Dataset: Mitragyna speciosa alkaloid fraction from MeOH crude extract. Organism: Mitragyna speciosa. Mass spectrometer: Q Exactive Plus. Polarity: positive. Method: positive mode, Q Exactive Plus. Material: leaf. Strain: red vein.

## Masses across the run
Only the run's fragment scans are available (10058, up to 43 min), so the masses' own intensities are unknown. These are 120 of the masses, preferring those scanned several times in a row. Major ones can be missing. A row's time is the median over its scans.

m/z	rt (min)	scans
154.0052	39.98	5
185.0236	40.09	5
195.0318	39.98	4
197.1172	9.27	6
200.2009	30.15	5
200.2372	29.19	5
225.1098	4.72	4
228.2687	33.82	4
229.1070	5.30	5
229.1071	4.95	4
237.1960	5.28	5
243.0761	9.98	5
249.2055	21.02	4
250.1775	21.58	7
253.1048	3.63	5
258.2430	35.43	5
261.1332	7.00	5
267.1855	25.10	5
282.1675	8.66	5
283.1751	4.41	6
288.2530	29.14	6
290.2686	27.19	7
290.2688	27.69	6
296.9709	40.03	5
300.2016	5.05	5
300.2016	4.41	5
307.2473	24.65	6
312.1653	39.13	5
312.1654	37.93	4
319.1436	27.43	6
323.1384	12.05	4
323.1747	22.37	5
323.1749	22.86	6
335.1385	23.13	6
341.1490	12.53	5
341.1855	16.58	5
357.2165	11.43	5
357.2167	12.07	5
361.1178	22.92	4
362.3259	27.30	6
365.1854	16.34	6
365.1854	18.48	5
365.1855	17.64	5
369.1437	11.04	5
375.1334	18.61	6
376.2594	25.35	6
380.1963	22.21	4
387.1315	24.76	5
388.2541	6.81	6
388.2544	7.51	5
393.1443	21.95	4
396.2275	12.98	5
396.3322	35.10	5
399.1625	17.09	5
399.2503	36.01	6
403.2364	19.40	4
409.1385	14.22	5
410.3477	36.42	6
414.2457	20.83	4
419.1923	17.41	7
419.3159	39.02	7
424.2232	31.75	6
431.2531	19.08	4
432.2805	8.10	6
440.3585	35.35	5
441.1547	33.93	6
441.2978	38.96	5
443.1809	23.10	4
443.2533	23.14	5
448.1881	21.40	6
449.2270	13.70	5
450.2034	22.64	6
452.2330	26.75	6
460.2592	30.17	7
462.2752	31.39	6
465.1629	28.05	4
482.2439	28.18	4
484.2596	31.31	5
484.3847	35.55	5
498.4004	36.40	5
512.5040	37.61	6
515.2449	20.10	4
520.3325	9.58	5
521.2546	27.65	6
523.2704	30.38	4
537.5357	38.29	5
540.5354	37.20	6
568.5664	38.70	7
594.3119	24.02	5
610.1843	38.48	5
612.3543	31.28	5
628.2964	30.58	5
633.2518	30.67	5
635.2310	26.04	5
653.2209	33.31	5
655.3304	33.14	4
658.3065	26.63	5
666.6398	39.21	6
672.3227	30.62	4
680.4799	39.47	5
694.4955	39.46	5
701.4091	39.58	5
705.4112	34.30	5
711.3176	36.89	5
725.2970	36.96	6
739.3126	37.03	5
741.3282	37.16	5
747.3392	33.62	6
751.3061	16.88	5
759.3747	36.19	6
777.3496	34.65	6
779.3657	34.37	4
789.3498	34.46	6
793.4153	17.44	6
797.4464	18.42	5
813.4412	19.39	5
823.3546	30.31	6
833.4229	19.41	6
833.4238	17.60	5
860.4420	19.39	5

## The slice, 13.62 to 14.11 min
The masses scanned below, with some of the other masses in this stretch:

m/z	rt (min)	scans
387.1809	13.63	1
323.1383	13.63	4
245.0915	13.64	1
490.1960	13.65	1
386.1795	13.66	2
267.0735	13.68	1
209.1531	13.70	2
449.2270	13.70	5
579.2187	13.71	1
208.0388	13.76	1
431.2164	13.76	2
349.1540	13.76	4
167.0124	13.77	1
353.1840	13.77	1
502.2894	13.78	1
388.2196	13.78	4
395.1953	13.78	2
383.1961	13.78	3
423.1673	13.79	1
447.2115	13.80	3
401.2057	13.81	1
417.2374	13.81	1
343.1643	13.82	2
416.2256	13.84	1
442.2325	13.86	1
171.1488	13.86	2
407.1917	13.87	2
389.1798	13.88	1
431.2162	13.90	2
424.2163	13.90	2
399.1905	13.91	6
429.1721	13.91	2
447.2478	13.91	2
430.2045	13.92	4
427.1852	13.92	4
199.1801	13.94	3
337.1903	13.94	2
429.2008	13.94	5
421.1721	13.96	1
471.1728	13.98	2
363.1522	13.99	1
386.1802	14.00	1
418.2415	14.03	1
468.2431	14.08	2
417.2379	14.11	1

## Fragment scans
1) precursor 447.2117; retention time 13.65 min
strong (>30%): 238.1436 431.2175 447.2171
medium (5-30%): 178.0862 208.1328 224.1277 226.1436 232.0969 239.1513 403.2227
Ion C23H31N2O7+, likely [M+H]+ of C23H30N2O7; structure open. Confidence 0.85.
Peaks: m/z 178.0862 C10H12NO2+ | m/z 208.1328 C12H18NO2+ | m/z 224.1277 C12H18NO3+ | m/z 226.1436 C12H20NO3+ | m/z 232.0969 C13H14NO3+ | m/z 238.1436 C13H20NO3+ | m/z 239.1513 C13H21NO3+• | m/z 403.2227 C22H31N2O5+ (loss of CO2) | m/z 447.2171 C23H31N2O7+ (precursor)

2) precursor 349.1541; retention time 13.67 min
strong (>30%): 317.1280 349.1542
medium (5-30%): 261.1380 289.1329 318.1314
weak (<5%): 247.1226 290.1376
Ion formula C21H21N2O3+; adduct and structure open. Confidence 0.99.
Structure candidates for C21H20N2O3 [M+H]+, most likely first: COC(=O)C12CCC=C3CCC(=O)N(C=Cc4c1[nH]c1ccccc41)C32 15% | CC=C1COC(OC)c2c1cc1n(c2=O)CCc2c-1[nH]c1ccccc21 4% | CCC1=CN2CCc3c([nH]c4ccccc34)C2=CC1=C(C=O)C(=O)OC (in silico) 3% | something else 78%
Peaks: m/z 247.1226 C17H15N2+ | m/z 261.1380 C18H17N2+ (loss of C3H4O3) | m/z 289.1329 C19H17N2O+ (loss of C2H4O2) | m/z 317.1280 C20H17N2O2+ (loss of CH4O) | m/z 349.1542 C21H21N2O3+ (precursor)

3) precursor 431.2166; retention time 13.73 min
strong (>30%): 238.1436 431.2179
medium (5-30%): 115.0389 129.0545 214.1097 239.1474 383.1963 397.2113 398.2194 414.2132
Tentatively CCC1CN2CCC3(OO)C(=Nc4cccc(OC)c43)C2CC1C(=COC)C(=O)OC or a related isomer (C23H30N2O6, [M+H]+). Confidence 0.51. Class: Corynanthean-type alkaloids.
Structure candidates for C23H30N2O6 [M+H]+, most likely first: CCC1CN2CCC3(OO)C(=Nc4cccc(OC)c43)C2CC1C(=COC)C(=O)OC 17% | something else 83%
Peaks: m/z 115.0389 C5H7O3+ | m/z 129.0545 C6H9O3+ | m/z 214.1097 C13H14N2O+• | m/z 238.1436 C13H20NO3+ | m/z 383.1963 C22H27N2O4+ (loss of CH4O2) | m/z 414.2132 C23H30N2O5+• | m/z 431.2179 C23H31N2O6+ (precursor)

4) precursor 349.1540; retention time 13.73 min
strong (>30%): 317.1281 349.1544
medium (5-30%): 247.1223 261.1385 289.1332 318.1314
Ion formula C21H21N2O3+; adduct and structure open. Confidence 0.99.
Structure candidates for C21H20N2O3 [M+H]+, most likely first: COC(=O)C12CCC=C3CCC(=O)N(C=Cc4c1[nH]c1ccccc41)C32 15% | CC=C1COC(OC)c2c1cc1n(c2=O)CCc2c-1[nH]c1ccccc21 4% | CCC1=CN2CCc3c([nH]c4ccccc34)C2=CC1=C(C=O)C(=O)OC (in silico) 3% | something else 78%
Peaks: m/z 247.1223 C17H15N2+ | m/z 261.1385 C18H17N2+ (loss of C3H4O3) | m/z 289.1332 C19H17N2O+ (loss of C2H4O2) | m/z 317.1281 C20H17N2O2+ (loss of CH4O) | m/z 349.1544 C21H21N2O3+ (precursor)

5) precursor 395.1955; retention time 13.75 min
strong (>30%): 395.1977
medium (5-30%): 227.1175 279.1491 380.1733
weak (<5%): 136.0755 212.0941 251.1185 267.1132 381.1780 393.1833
Ion C23H27N2O4+, likely [M+H]+ of C23H26N2O4; structure open. Confidence 0.78.
Structure candidates for C23H26N2O4 [M+H]+, most likely first: C=CC1CN2CCC3=c4c(OC)cccc4=NC3=C2CC1C(=COC)C(=O)OC 31% | something else 69%
Peaks: m/z 136.0755 C8H10NO+ | m/z 212.0941 C13H12N2O+• | m/z 227.1175 C14H15N2O+ | m/z 251.1185 C16H15N2O+ | m/z 267.1132 C16H15N2O2+ | m/z 279.1491 C18H19N2O+ | m/z 380.1733 C22H24N2O4+• | m/z 395.1977 C23H27N2O4+ (precursor)

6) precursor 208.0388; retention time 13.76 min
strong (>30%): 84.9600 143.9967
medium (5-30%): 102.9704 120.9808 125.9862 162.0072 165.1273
Likely calcium adduct ion: CaC7H10N3O2+. Confidence 0.80.

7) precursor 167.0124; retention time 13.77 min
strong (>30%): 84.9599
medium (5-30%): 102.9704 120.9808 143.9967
Reads as inorganic or metal-containing ion. Confidence 0.80.

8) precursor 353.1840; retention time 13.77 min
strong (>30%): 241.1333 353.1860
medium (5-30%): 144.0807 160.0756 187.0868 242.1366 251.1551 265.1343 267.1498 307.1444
Ion formula probably C21H25N2O3+. May be an in-source fragment. Confidence 0.79.
Peaks: m/z 144.0807 C10H10N+ | m/z 160.0756 C10H10NO+ | m/z 187.0868 C11H11N2O+ | m/z 241.1333 C15H17N2O+ | m/z 251.1551 C17H19N2+ | m/z 265.1343 C17H17N2O+ (loss of C4H8O2) | m/z 267.1498 C17H19N2O+ (loss of C4H6O2) | m/z 307.1444 C19H19N2O2+ (loss of C2H6O) | m/z 353.1860 C21H25N2O3+ (precursor)

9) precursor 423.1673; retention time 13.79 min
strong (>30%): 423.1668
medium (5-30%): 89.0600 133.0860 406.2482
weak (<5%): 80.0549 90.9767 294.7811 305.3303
Likely Isorhynchophylline, CCC1CN2CCC3(C(=O)Nc4ccccc43)C2CC1C(=COC)C(=O)OC or a close isomer (C22H28N2O4, [M+K]+). This ion alone may not settle the call. Confidence 0.87.

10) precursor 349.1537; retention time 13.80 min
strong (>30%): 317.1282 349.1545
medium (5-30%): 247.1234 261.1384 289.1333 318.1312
Ion formula C21H21N2O3+; adduct and structure open. Confidence 0.99.
Structure candidates for C21H20N2O3 [M+H]+, most likely first: COC(=O)C12CCC=C3CCC(=O)N(C=Cc4c1[nH]c1ccccc41)C32 15% | CC=C1COC(OC)c2c1cc1n(c2=O)CCc2c-1[nH]c1ccccc21 4% | CCC1=CN2CCc3c([nH]c4ccccc34)C2=CC1=C(C=O)C(=O)OC (in silico) 3% | something else 78%
Peaks: m/z 247.1234 C17H15N2+ | m/z 261.1384 C18H17N2+ (loss of C3H4O3) | m/z 289.1333 C19H17N2O+ (loss of C2H4O2) | m/z 317.1282 C20H17N2O2+ (loss of CH4O) | m/z 349.1545 C21H21N2O3+ (precursor)

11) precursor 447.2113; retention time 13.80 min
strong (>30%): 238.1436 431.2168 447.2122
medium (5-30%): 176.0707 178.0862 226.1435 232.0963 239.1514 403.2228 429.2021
Ion C23H31N2O7+, likely [M+H]+ of C23H30N2O7; structure open. Confidence 0.85.
Peaks: m/z 176.0707 C10H10NO2+ | m/z 178.0862 C10H12NO2+ | m/z 226.1435 C12H20NO3+ | m/z 232.0963 C13H14NO3+ | m/z 238.1436 C13H20NO3+ | m/z 239.1514 C13H21NO3+• | m/z 403.2228 C22H31N2O5+ (loss of CO2) | m/z 429.2021 C23H29N2O6+ (loss of H2O) | m/z 447.2122 C23H31N2O7+ (precursor)

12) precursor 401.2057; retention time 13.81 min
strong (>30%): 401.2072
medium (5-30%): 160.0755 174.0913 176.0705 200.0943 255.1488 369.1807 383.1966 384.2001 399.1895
Ion formula C22H29N2O5+; adduct and structure open. May be an in-source fragment. Confidence 0.99.
Peaks: m/z 160.0755 C10H10NO+ | m/z 174.0913 C11H12NO+ | m/z 176.0705 C10H10NO2+ | m/z 200.0943 C12H12N2O+• | m/z 255.1488 C16H19N2O+ | m/z 369.1807 C21H25N2O4+ (loss of CH4O) | m/z 383.1966 C22H27N2O4+ (loss of H2O) | m/z 401.2072 C22H29N2O5+ (precursor)

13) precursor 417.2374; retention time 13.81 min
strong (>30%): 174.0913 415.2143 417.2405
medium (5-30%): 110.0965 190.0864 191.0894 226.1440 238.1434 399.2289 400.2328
Ion formula probably C23H33N2O5+.

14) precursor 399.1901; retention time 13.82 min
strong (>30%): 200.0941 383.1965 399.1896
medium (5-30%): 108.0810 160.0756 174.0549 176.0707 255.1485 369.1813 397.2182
Ion formula probably C22H27N2O5+. Confidence 0.68.
Structure candidates for C22H26N2O5 [M+H]+, most likely first: C=CC1C[N+]2([O-])CCC3(C(=O)Nc4ccccc43)C2CC1C(=COC)C(=O)OC 13% | something else 87%
Peaks: m/z 108.0810 C7H10N+ | m/z 160.0756 C10H10NO+ | m/z 174.0549 C10H8NO2+ | m/z 176.0707 C10H10NO2+ | m/z 200.0941 C12H12N2O+• | m/z 255.1485 C16H19N2O+ | m/z 369.1813 C21H25N2O4+ (loss of CH2O) | m/z 399.1896 C22H27N2O5+ (precursor)

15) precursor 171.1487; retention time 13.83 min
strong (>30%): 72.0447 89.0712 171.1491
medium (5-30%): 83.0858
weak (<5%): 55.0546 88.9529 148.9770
Ion C9H19N2O+, likely [M+H]+ of C9H18N2O; structure open. Confidence 0.89.
Structure candidates for C9H18N2O [M+H]+, most likely first: 3-Cyclohexyl-1,1-dimethylurea, CN(C)C(=O)NC1CCCCC1 14% | something else 86%
Peaks: m/z 55.0546 C4H7+ | m/z 72.0447 C3H6NO+ (loss of C6H13N) | m/z 83.0858 C6H11+ (loss of C3H8N2O) | m/z 89.0712 C3H9N2O+ (loss of C6H10) | m/z 171.1491 C9H19N2O+ (precursor)

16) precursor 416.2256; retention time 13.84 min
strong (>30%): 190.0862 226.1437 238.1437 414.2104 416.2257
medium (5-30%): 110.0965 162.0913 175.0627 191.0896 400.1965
Ion C23H31N2O5+, likely [M+H]+ of C23H30N2O5; structure open. The selected precursor is its M+1 isotope peak. Confidence 0.87.

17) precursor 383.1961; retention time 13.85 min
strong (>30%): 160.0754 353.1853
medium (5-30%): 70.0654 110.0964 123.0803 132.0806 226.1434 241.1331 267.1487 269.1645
Ion C22H27N2O4+, likely [M+H]+ of C22H26N2O4; structure open. Confidence 0.96.
Peaks: m/z 70.0654 C4H8N+ | m/z 110.0964 C7H12N+ | m/z 123.0803 C8H11O+ | m/z 132.0806 C9H10N+ | m/z 160.0754 C10H10NO+ | m/z 226.1434 C12H20NO3+ | m/z 241.1331 C15H17N2O+ | m/z 267.1487 C17H19N2O+ | m/z 269.1645 C17H21N2O+ | m/z 353.1853 C21H25N2O3+ (loss of CH2O)

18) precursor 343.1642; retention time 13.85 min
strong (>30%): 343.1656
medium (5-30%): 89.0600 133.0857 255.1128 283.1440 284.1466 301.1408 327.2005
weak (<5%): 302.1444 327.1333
Ion formula probably C19H23N2O4+. Confidence 0.80.
Peaks: m/z 255.1128 C15H15N2O2+ (loss of C4H8O2) | m/z 283.1440 C17H19N2O2+ (loss of C2H4O2) | m/z 327.1333 C18H19N2O4+ (loss of CH4) | m/z 343.1656 C19H23N2O4+ (precursor)

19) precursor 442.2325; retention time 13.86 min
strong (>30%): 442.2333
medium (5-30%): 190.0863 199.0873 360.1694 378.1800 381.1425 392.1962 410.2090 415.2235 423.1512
Ion formula C24H32N3O5+; adduct and structure open. This ion alone may not settle the call. Confidence 0.90.
Peaks: m/z 190.0863 C11H12NO2+ | m/z 199.0873 C12H11N2O+ | m/z 360.1694 C22H22N3O2+ | m/z 378.1800 C22H24N3O3+ | m/z 392.1962 C23H26N3O3+ | m/z 410.2090 C23H28N3O4+ (loss of CH4O) | m/z 415.2235 C23H31N2O5+ (loss of HCN) | m/z 442.2333 C24H32N3O5+ (precursor)

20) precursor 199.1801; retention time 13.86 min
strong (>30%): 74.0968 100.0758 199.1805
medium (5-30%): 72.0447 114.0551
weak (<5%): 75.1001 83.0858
Ion C11H23N2O+, likely [M+H]+ of C11H22N2O; structure open. Confidence 0.95. Class: Organic carbonic acids and derivatives.
Structure candidates for C11H22N2O [M+H]+, most likely first: 3-cyclohexyl-1,1-diethylurea, CCN(CC)C(=O)NC1CCCCC1 20% | something else 80%
Peaks: m/z 72.0447 C3H6NO+ | m/z 74.0968 C4H12N+ | m/z 83.0858 C6H11+ | m/z 100.0758 C5H10NO+ (loss of C6H13N) | m/z 199.1805 C11H23N2O+ (precursor)

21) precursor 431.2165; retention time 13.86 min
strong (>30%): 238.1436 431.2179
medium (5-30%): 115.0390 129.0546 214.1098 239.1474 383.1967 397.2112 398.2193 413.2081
Ion formula C23H31N2O6+; adduct and structure open. Confidence 0.97. Class: Corynanthean-type alkaloids. May be an in-source fragment.
Peaks: m/z 115.0390 C5H7O3+ | m/z 129.0546 C6H9O3+ | m/z 214.1098 C13H14N2O+• | m/z 238.1436 C13H20NO3+ | m/z 383.1967 C22H27N2O4+ (loss of CH4O2) | m/z 413.2081 C23H29N2O5+ (loss of H2O) | m/z 431.2179 C23H31N2O6+ (precursor)

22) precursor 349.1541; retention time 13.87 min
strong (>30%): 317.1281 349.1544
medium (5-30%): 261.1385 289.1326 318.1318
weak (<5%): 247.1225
Ion formula C21H21N2O3+; adduct and structure open. Confidence 0.99.
Structure candidates for C21H20N2O3 [M+H]+, most likely first: COC(=O)C12CCC=C3CCC(=O)N(C=Cc4c1[nH]c1ccccc41)C32 15% | CC=C1COC(OC)c2c1cc1n(c2=O)CCc2c-1[nH]c1ccccc21 4% | CCC1=CN2CCc3c([nH]c4ccccc34)C2=CC1=C(C=O)C(=O)OC (in silico) 3% | something else 78%
Peaks: m/z 247.1225 C17H15N2+ | m/z 261.1385 C18H17N2+ (loss of C3H4O3) | m/z 289.1326 C19H17N2O+ (loss of C2H4O2) | m/z 317.1281 C20H17N2O2+ (loss of CH4O) | m/z 349.1544 C21H21N2O3+ (precursor)

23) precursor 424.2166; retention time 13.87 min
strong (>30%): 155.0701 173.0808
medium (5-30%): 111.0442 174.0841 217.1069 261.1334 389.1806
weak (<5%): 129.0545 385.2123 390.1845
Ion C18H34NO10+, likely [M+NH4]+ of C18H30O10; structure open. Confidence 0.99. Class: Carboxylic acids and derivatives.
Structure candidates for C18H30O10 [M+NH4]+, most likely first: O=C(O)CCCCC(=O)OCCOCCOCCOC(=O)CCCCC(=O)O 21% | O=C(CCCCC(=O)OCCOC(=O)CCCCC(=O)OCCO)OCCO 5% | O=C(O)CCCCC(=O)OCCOCCOC(=O)CCCCC(=O)OCCO (in silico) 3% | something else 71%
Peaks: m/z 111.0442 C6H7O2+ | m/z 129.0545 C6H9O3+ | m/z 155.0701 C8H11O3+ | m/z 173.0808 C8H13O4+ | m/z 217.1069 C10H17O5+ | m/z 261.1334 C12H21O6+ | m/z 389.1806 C18H29O9+ (loss of H2O + NH3)

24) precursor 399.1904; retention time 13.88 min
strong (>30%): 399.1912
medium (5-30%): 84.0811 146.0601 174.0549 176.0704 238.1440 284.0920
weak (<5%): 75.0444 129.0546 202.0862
Ion C22H27N2O5+, likely [M+H]+ of C22H26N2O5; structure open. Confidence 0.96.
Peaks: m/z 75.0444 C3H7O2+ | m/z 84.0811 C5H10N+ | m/z 129.0546 C6H9O3+ | m/z 146.0601 C9H8NO+ | m/z 174.0549 C10H8NO2+ | m/z 176.0704 C10H10NO2+ | m/z 202.0862 C12H12NO2+ | m/z 238.1440 C13H20NO3+ | m/z 284.0920 C16H14NO4+ | m/z 399.1912 C22H27N2O5+ (precursor)

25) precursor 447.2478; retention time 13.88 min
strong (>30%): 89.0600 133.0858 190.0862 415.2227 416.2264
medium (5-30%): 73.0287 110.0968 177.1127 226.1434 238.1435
Ion formula probably C24H35N2O6+. Confidence 0.56.
Peaks: m/z 73.0287 C3H5O2+ | m/z 110.0968 C7H12N+ | m/z 190.0862 C11H12NO2+ | m/z 226.1434 C12H20NO3+ | m/z 238.1435 C13H20NO3+ | m/z 415.2227 C23H31N2O5+ (loss of CH4O)

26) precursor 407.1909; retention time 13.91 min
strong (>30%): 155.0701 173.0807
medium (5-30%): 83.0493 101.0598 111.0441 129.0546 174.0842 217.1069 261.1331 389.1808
Comes out with scan 23, and the two masses fit one molecule, C18H30O10, as [M+NH4]+ there and [M+H]+ here. That would make the ion C18H31O10+.
Peaks: m/z 83.0493 C5H7O+ | m/z 101.0598 C5H9O2+ | m/z 111.0441 C6H7O2+ | m/z 129.0546 C6H9O3+ | m/z 155.0701 C8H11O3+ | m/z 173.0807 C8H13O4+ | m/z 217.1069 C10H17O5+ | m/z 261.1331 C12H21O6+ | m/z 389.1808 C18H29O9+ (loss of H2O)

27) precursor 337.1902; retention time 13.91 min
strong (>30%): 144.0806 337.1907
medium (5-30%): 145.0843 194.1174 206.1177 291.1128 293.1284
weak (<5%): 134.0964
Level 3: related to the [M+H]+ ion of Yohimbine, COC(=O)C1C(O)CCC2CN3CCc4c([nH]c5ccccc45)C3CC21, with -H2O (-18.0106 Da). That gives C21H25N2O2+. Likely change: water lost: an anhydro form, or an in-source dehydration ion of the same compound. The scaffold is a hypothesis.
Peaks: m/z 134.0964 C9H12N+ | m/z 144.0806 C10H10N+ | m/z 194.1174 C11H16NO2+ | m/z 206.1177 C12H16NO2+ | m/z 337.1907 C21H25N2O2+ (precursor)

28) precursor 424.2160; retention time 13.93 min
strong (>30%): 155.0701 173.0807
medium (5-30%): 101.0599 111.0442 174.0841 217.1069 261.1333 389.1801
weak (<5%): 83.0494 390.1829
Ion C18H34NO10+, likely [M+NH4]+ of C18H30O10; structure open. Confidence 0.99. Class: Carboxylic acids and derivatives.
Structure candidates for C18H30O10 [M+NH4]+, most likely first: O=C(O)CCCCC(=O)OCCOCCOCCOC(=O)CCCCC(=O)O 21% | O=C(CCCCC(=O)OCCOC(=O)CCCCC(=O)OCCO)OCCO 5% | O=C(O)CCCCC(=O)OCCOCCOC(=O)CCCCC(=O)OCCO (in silico) 3% | something else 71%
Peaks: m/z 83.0494 C5H7O+ | m/z 101.0599 C5H9O2+ | m/z 111.0442 C6H7O2+ | m/z 155.0701 C8H11O3+ | m/z 173.0807 C8H13O4+ | m/z 217.1069 C10H17O5+ | m/z 261.1333 C12H21O6+ | m/z 389.1801 C18H29O9+ (loss of H2O + NH3)

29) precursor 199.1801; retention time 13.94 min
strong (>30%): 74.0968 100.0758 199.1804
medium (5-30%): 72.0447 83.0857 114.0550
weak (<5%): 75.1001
Ion C11H23N2O+, likely [M+H]+ of C11H22N2O; structure open. Confidence 0.95. Class: Organic carbonic acids and derivatives.
Structure candidates for C11H22N2O [M+H]+, most likely first: 3-cyclohexyl-1,1-diethylurea, CCN(CC)C(=O)NC1CCCCC1 20% | something else 80%
Peaks: m/z 72.0447 C3H6NO+ | m/z 74.0968 C4H12N+ | m/z 83.0857 C6H11+ | m/z 100.0758 C5H10NO+ (loss of C6H13N) | m/z 199.1804 C11H23N2O+ (precursor)

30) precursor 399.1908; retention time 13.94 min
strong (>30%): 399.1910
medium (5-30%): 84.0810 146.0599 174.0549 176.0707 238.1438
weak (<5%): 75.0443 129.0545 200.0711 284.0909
Ion C22H27N2O5+, likely [M+H]+ of C22H26N2O5; structure open. Confidence 0.96.
Peaks: m/z 75.0443 C3H7O2+ | m/z 84.0810 C5H10N+ | m/z 129.0545 C6H9O3+ | m/z 146.0599 C9H8NO+ | m/z 174.0549 C10H8NO2+ | m/z 176.0707 C10H10NO2+ | m/z 200.0711 C12H10NO2+ | m/z 238.1438 C13H20NO3+ | m/z 284.0909 C16H14NO4+ | m/z 399.1910 C22H27N2O5+ (precursor)

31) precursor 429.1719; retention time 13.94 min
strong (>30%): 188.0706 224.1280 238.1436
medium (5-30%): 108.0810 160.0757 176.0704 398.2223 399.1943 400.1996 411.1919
Appears at about the same time as scan 23, and together they fit one molecule, C18H30O10, as [M+NH4]+ there and [M+Na]+ here. That would make the ion C18H30NaO10+.

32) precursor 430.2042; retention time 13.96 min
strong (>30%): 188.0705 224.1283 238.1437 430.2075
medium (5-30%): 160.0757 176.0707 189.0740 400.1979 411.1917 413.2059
Ion C23H29N2O6+, likely [M+H]+ of C23H28N2O6; structure open. The selected precursor is its M+1 isotope peak. Confidence 0.88.

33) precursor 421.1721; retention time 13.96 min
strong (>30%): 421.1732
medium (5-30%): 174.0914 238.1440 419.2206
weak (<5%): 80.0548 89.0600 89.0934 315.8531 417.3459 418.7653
Ion formula C22H26N2NaO5+; adduct and structure open. This ion alone may not settle the call.

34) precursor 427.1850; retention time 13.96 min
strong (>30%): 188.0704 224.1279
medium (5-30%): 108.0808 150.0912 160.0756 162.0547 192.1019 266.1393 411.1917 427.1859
Ion C23H27N2O6+, likely [M+H]+ of C23H26N2O6; structure open. Confidence 0.84.
Peaks: m/z 108.0808 C7H10N+ | m/z 150.0912 C9H12NO+ | m/z 160.0756 C10H10NO+ | m/z 162.0547 C9H8NO2+ | m/z 188.0704 C11H10NO2+ | m/z 192.1019 C11H14NO2+ | m/z 224.1279 C12H18NO3+ | m/z 266.1393 C14H20NO4+ | m/z 427.1859 C23H27N2O6+ (precursor)

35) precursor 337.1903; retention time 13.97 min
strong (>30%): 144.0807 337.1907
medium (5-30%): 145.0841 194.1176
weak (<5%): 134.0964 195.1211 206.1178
Ion formula C21H25N2O2+; adduct and structure open. Confidence 0.97.
Peaks: m/z 134.0964 C9H12N+ | m/z 144.0807 C10H10N+ | m/z 194.1176 C11H16NO2+ | m/z 206.1178 C12H16NO2+ | m/z 337.1907 C21H25N2O2+ (precursor)

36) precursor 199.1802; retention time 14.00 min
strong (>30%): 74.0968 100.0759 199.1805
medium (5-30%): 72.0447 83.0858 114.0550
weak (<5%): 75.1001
Ion C11H23N2O+, likely [M+H]+ of C11H22N2O; structure open. Confidence 0.95. Class: Organic carbonic acids and derivatives.
Structure candidates for C11H22N2O [M+H]+, most likely first: 3-cyclohexyl-1,1-diethylurea, CCN(CC)C(=O)NC1CCCCC1 20% | something else 80%
Peaks: m/z 72.0447 C3H6NO+ | m/z 74.0968 C4H12N+ | m/z 83.0858 C6H11+ | m/z 100.0759 C5H10NO+ (loss of C6H13N) | m/z 199.1805 C11H23N2O+ (precursor)

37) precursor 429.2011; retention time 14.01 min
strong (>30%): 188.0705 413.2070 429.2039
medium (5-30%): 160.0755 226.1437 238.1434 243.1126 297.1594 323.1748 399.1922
Ion C23H29N2O6+, likely [M+H]+ of C23H28N2O6; structure open. Confidence 0.94.
Peaks: m/z 160.0755 C10H10NO+ | m/z 188.0705 C11H10NO2+ | m/z 226.1437 C12H20NO3+ | m/z 238.1434 C13H20NO3+ | m/z 243.1126 C14H15N2O2+ | m/z 297.1594 C18H21N2O2+ | m/z 323.1748 C20H23N2O2+ | m/z 399.1922 C22H27N2O5+ (loss of CH2O) | m/z 429.2039 C23H29N2O6+ (precursor)

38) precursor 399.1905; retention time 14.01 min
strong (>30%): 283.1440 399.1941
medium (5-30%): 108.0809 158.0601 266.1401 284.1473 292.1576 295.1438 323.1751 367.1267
Ion C22H27N2O5+, likely [M+H]+ of C22H26N2O5; structure open. Confidence 0.81.
Structure candidates for C22H26N2O5 [M+H]+, most likely first: CCCCCc1ccc(-c2cc3cn(C4CC(O)C(CO)O4)c(=O)nc3o2)cc1 38% | O=c1nc2oc(CCCCCc3ccccc3)cc2cn1C1CC(O)C(CO)O1 6% | CC(C)(C)Cc1ccc(-c2cc3cn(C4CC(O)C(CO)O4)c(=O)nc3o2)cc1 5% | CC(C)CCc1ccc(-c2cc3cn(C4CC(O)C(CO)O4)c(=O)nc3o2)cc1 4% | something else 47%
Peaks: m/z 108.0809 C7H10N+ | m/z 158.0601 C10H8NO+ | m/z 266.1401 C14H20NO4+ | m/z 283.1440 C17H19N2O2+ | m/z 295.1438 C18H19N2O2+ | m/z 323.1751 C20H23N2O2+ (loss of C2H4O3) | m/z 399.1941 C22H27N2O5+ (precursor)

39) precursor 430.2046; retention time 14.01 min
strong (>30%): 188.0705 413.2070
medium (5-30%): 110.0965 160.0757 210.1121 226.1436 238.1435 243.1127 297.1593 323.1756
Ion C23H29N2O6+, likely [M+H]+ of C23H28N2O6; structure open. The selected precursor is its M+1 isotope peak. Confidence 0.84.

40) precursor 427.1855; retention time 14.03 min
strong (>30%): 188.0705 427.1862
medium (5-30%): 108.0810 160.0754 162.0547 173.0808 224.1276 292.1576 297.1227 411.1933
Ion C23H27N2O6+, likely [M+H]+ of C23H26N2O6; structure open. Confidence 0.85.
Peaks: m/z 108.0810 C7H10N+ | m/z 160.0754 C10H10NO+ | m/z 162.0547 C9H8NO2+ | m/z 173.0808 C8H13O4+ | m/z 188.0705 C11H10NO2+ | m/z 224.1276 C12H18NO3+ | m/z 292.1576 C19H20N2O+• | m/z 297.1227 C17H17N2O3+ | m/z 427.1862 C23H27N2O6+ (precursor)

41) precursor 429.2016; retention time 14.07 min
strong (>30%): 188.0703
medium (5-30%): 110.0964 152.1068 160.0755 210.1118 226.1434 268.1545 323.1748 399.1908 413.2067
Ion C23H29N2O6+, likely [M+H]+ of C23H28N2O6; structure open. Confidence 0.94.
Peaks: m/z 110.0964 C7H12N+ | m/z 152.1068 C9H14NO+ | m/z 160.0755 C10H10NO+ | m/z 188.0703 C11H10NO2+ | m/z 210.1118 C11H16NO3+ | m/z 226.1434 C12H20NO3+ | m/z 268.1545 C14H22NO4+ | m/z 323.1748 C20H23N2O2+ | m/z 399.1908 C22H27N2O5+ (loss of CH2O)

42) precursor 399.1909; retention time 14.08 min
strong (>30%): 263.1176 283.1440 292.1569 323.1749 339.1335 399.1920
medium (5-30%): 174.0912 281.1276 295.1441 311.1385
Ion formula probably C22H27N2O5+. May be an in-source fragment. Confidence 0.59.
Peaks: m/z 174.0912 C11H12NO+ | m/z 263.1176 C17H15N2O+ | m/z 281.1276 C17H17N2O2+ | m/z 283.1440 C17H19N2O2+ | m/z 292.1569 C19H20N2O+• | m/z 295.1441 C18H19N2O2+ | m/z 311.1385 C18H19N2O3+ (loss of C4H8O2) | m/z 323.1749 C20H23N2O2+ (loss of C2H4O3) | m/z 339.1335 C19H19N2O4+ (loss of C3H8O) | m/z 399.1920 C22H27N2O5+ (precursor)

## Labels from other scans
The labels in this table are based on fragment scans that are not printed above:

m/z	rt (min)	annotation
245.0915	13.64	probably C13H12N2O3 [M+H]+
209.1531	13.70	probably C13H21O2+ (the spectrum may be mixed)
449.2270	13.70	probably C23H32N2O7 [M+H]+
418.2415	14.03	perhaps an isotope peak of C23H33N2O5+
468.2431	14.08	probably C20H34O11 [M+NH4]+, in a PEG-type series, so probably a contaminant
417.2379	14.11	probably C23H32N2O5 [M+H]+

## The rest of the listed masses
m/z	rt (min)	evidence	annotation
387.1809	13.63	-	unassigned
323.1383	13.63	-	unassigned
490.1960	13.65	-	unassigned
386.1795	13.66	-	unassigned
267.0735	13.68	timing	probably [M+Na]+ of the molecule that gives 245.0915 (C13H12N2O3)
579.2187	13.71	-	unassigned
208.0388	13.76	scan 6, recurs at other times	probably a calcium adduct ion (perhaps background, or a peak's tail)
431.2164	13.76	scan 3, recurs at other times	tentatively CCC1CN2CCC3(OO)C(=Nc4cccc(OC)c43)C2CC1C(=COC)C(=O)OC or an isomer, C23H30N2O6 [M+H]+ (perhaps background, or a peak's tail)
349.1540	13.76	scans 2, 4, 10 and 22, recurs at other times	C21H21N2O3+ (perhaps background, or a peak's tail)
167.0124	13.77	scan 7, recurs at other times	probably an inorganic or metal-containing ion (perhaps background, or a peak's tail)
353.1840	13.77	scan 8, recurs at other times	tentatively C21H25N2O3+ (perhaps background, or a peak's tail)
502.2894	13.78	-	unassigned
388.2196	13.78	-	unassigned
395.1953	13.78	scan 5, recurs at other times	probably C23H26N2O4 [M+H]+ (perhaps background, or a peak's tail)
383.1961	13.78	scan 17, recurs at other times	probably C22H26N2O4 [M+H]+ (perhaps background, or a peak's tail)
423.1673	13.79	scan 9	likely Isorhynchophylline or an isomer, C22H28N2O4 [M+K]+
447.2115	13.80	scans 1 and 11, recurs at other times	probably C23H30N2O7 [M+H]+ (perhaps background, or a peak's tail)
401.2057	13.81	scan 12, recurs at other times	C22H29N2O5+ (perhaps background, or a peak's tail)
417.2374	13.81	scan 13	tentatively C23H33N2O5+
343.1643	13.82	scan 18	tentatively C19H23N2O4+
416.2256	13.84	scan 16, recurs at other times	perhaps an isotope peak of C23H31N2O5+ (perhaps background, or a peak's tail)
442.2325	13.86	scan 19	probably C24H32N3O5+
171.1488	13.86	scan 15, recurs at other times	probably C9H18N2O [M+H]+ (perhaps background, or a peak's tail)
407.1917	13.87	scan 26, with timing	probably [M+H]+ of the molecule that gives 424.2163 (C18H30O10), in a PEG-type series, so probably a contaminant
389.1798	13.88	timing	probably [M+H-H2O]+ of the molecule that gives 424.2163 (C18H30O10), in a PEG-type series, so probably a contaminant
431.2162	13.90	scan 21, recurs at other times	C23H31N2O6+ (perhaps background, or a peak's tail)
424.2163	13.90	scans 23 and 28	probably C18H30O10 [M+NH4]+, in a PEG-type series, so probably a contaminant
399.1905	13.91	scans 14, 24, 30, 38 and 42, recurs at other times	probably C22H26N2O5 [M+H]+ (perhaps background, or a peak's tail)
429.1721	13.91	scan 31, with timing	probably [M+Na]+ of the molecule that gives 424.2163 (C18H30O10), in a PEG-type series, so probably a contaminant
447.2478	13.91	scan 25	tentatively C24H35N2O6+
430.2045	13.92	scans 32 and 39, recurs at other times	perhaps an isotope peak of C23H29N2O6+ (perhaps background, or a peak's tail)
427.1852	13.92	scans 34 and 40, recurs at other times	probably C23H26N2O6 [M+H]+ (perhaps background, or a peak's tail)
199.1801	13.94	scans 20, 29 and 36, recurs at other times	probably C11H22N2O [M+H]+ (perhaps background, or a peak's tail)
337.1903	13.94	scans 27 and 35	C21H25N2O2+
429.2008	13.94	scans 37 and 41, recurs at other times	probably C23H28N2O6 [M+H]+ (perhaps background, or a peak's tail)
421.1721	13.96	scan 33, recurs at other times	probably C22H26N2NaO5+ (perhaps background, or a peak's tail)
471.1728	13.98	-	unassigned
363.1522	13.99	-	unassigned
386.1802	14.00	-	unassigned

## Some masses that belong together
- At 13.64 min, 2 masses probably come from one molecule, C13H12N2O3: 245.0915 [M+H]+ and 267.0735 [M+Na]+.
- At 13.90 min, 4 masses probably come from one molecule, C18H30O10, in a PEG-type series, so probably a contaminant: 424.2163 [M+NH4]+, 407.1917 [M+H]+, 429.1721 [M+Na]+ and 389.1798 [M+H-H2O]+.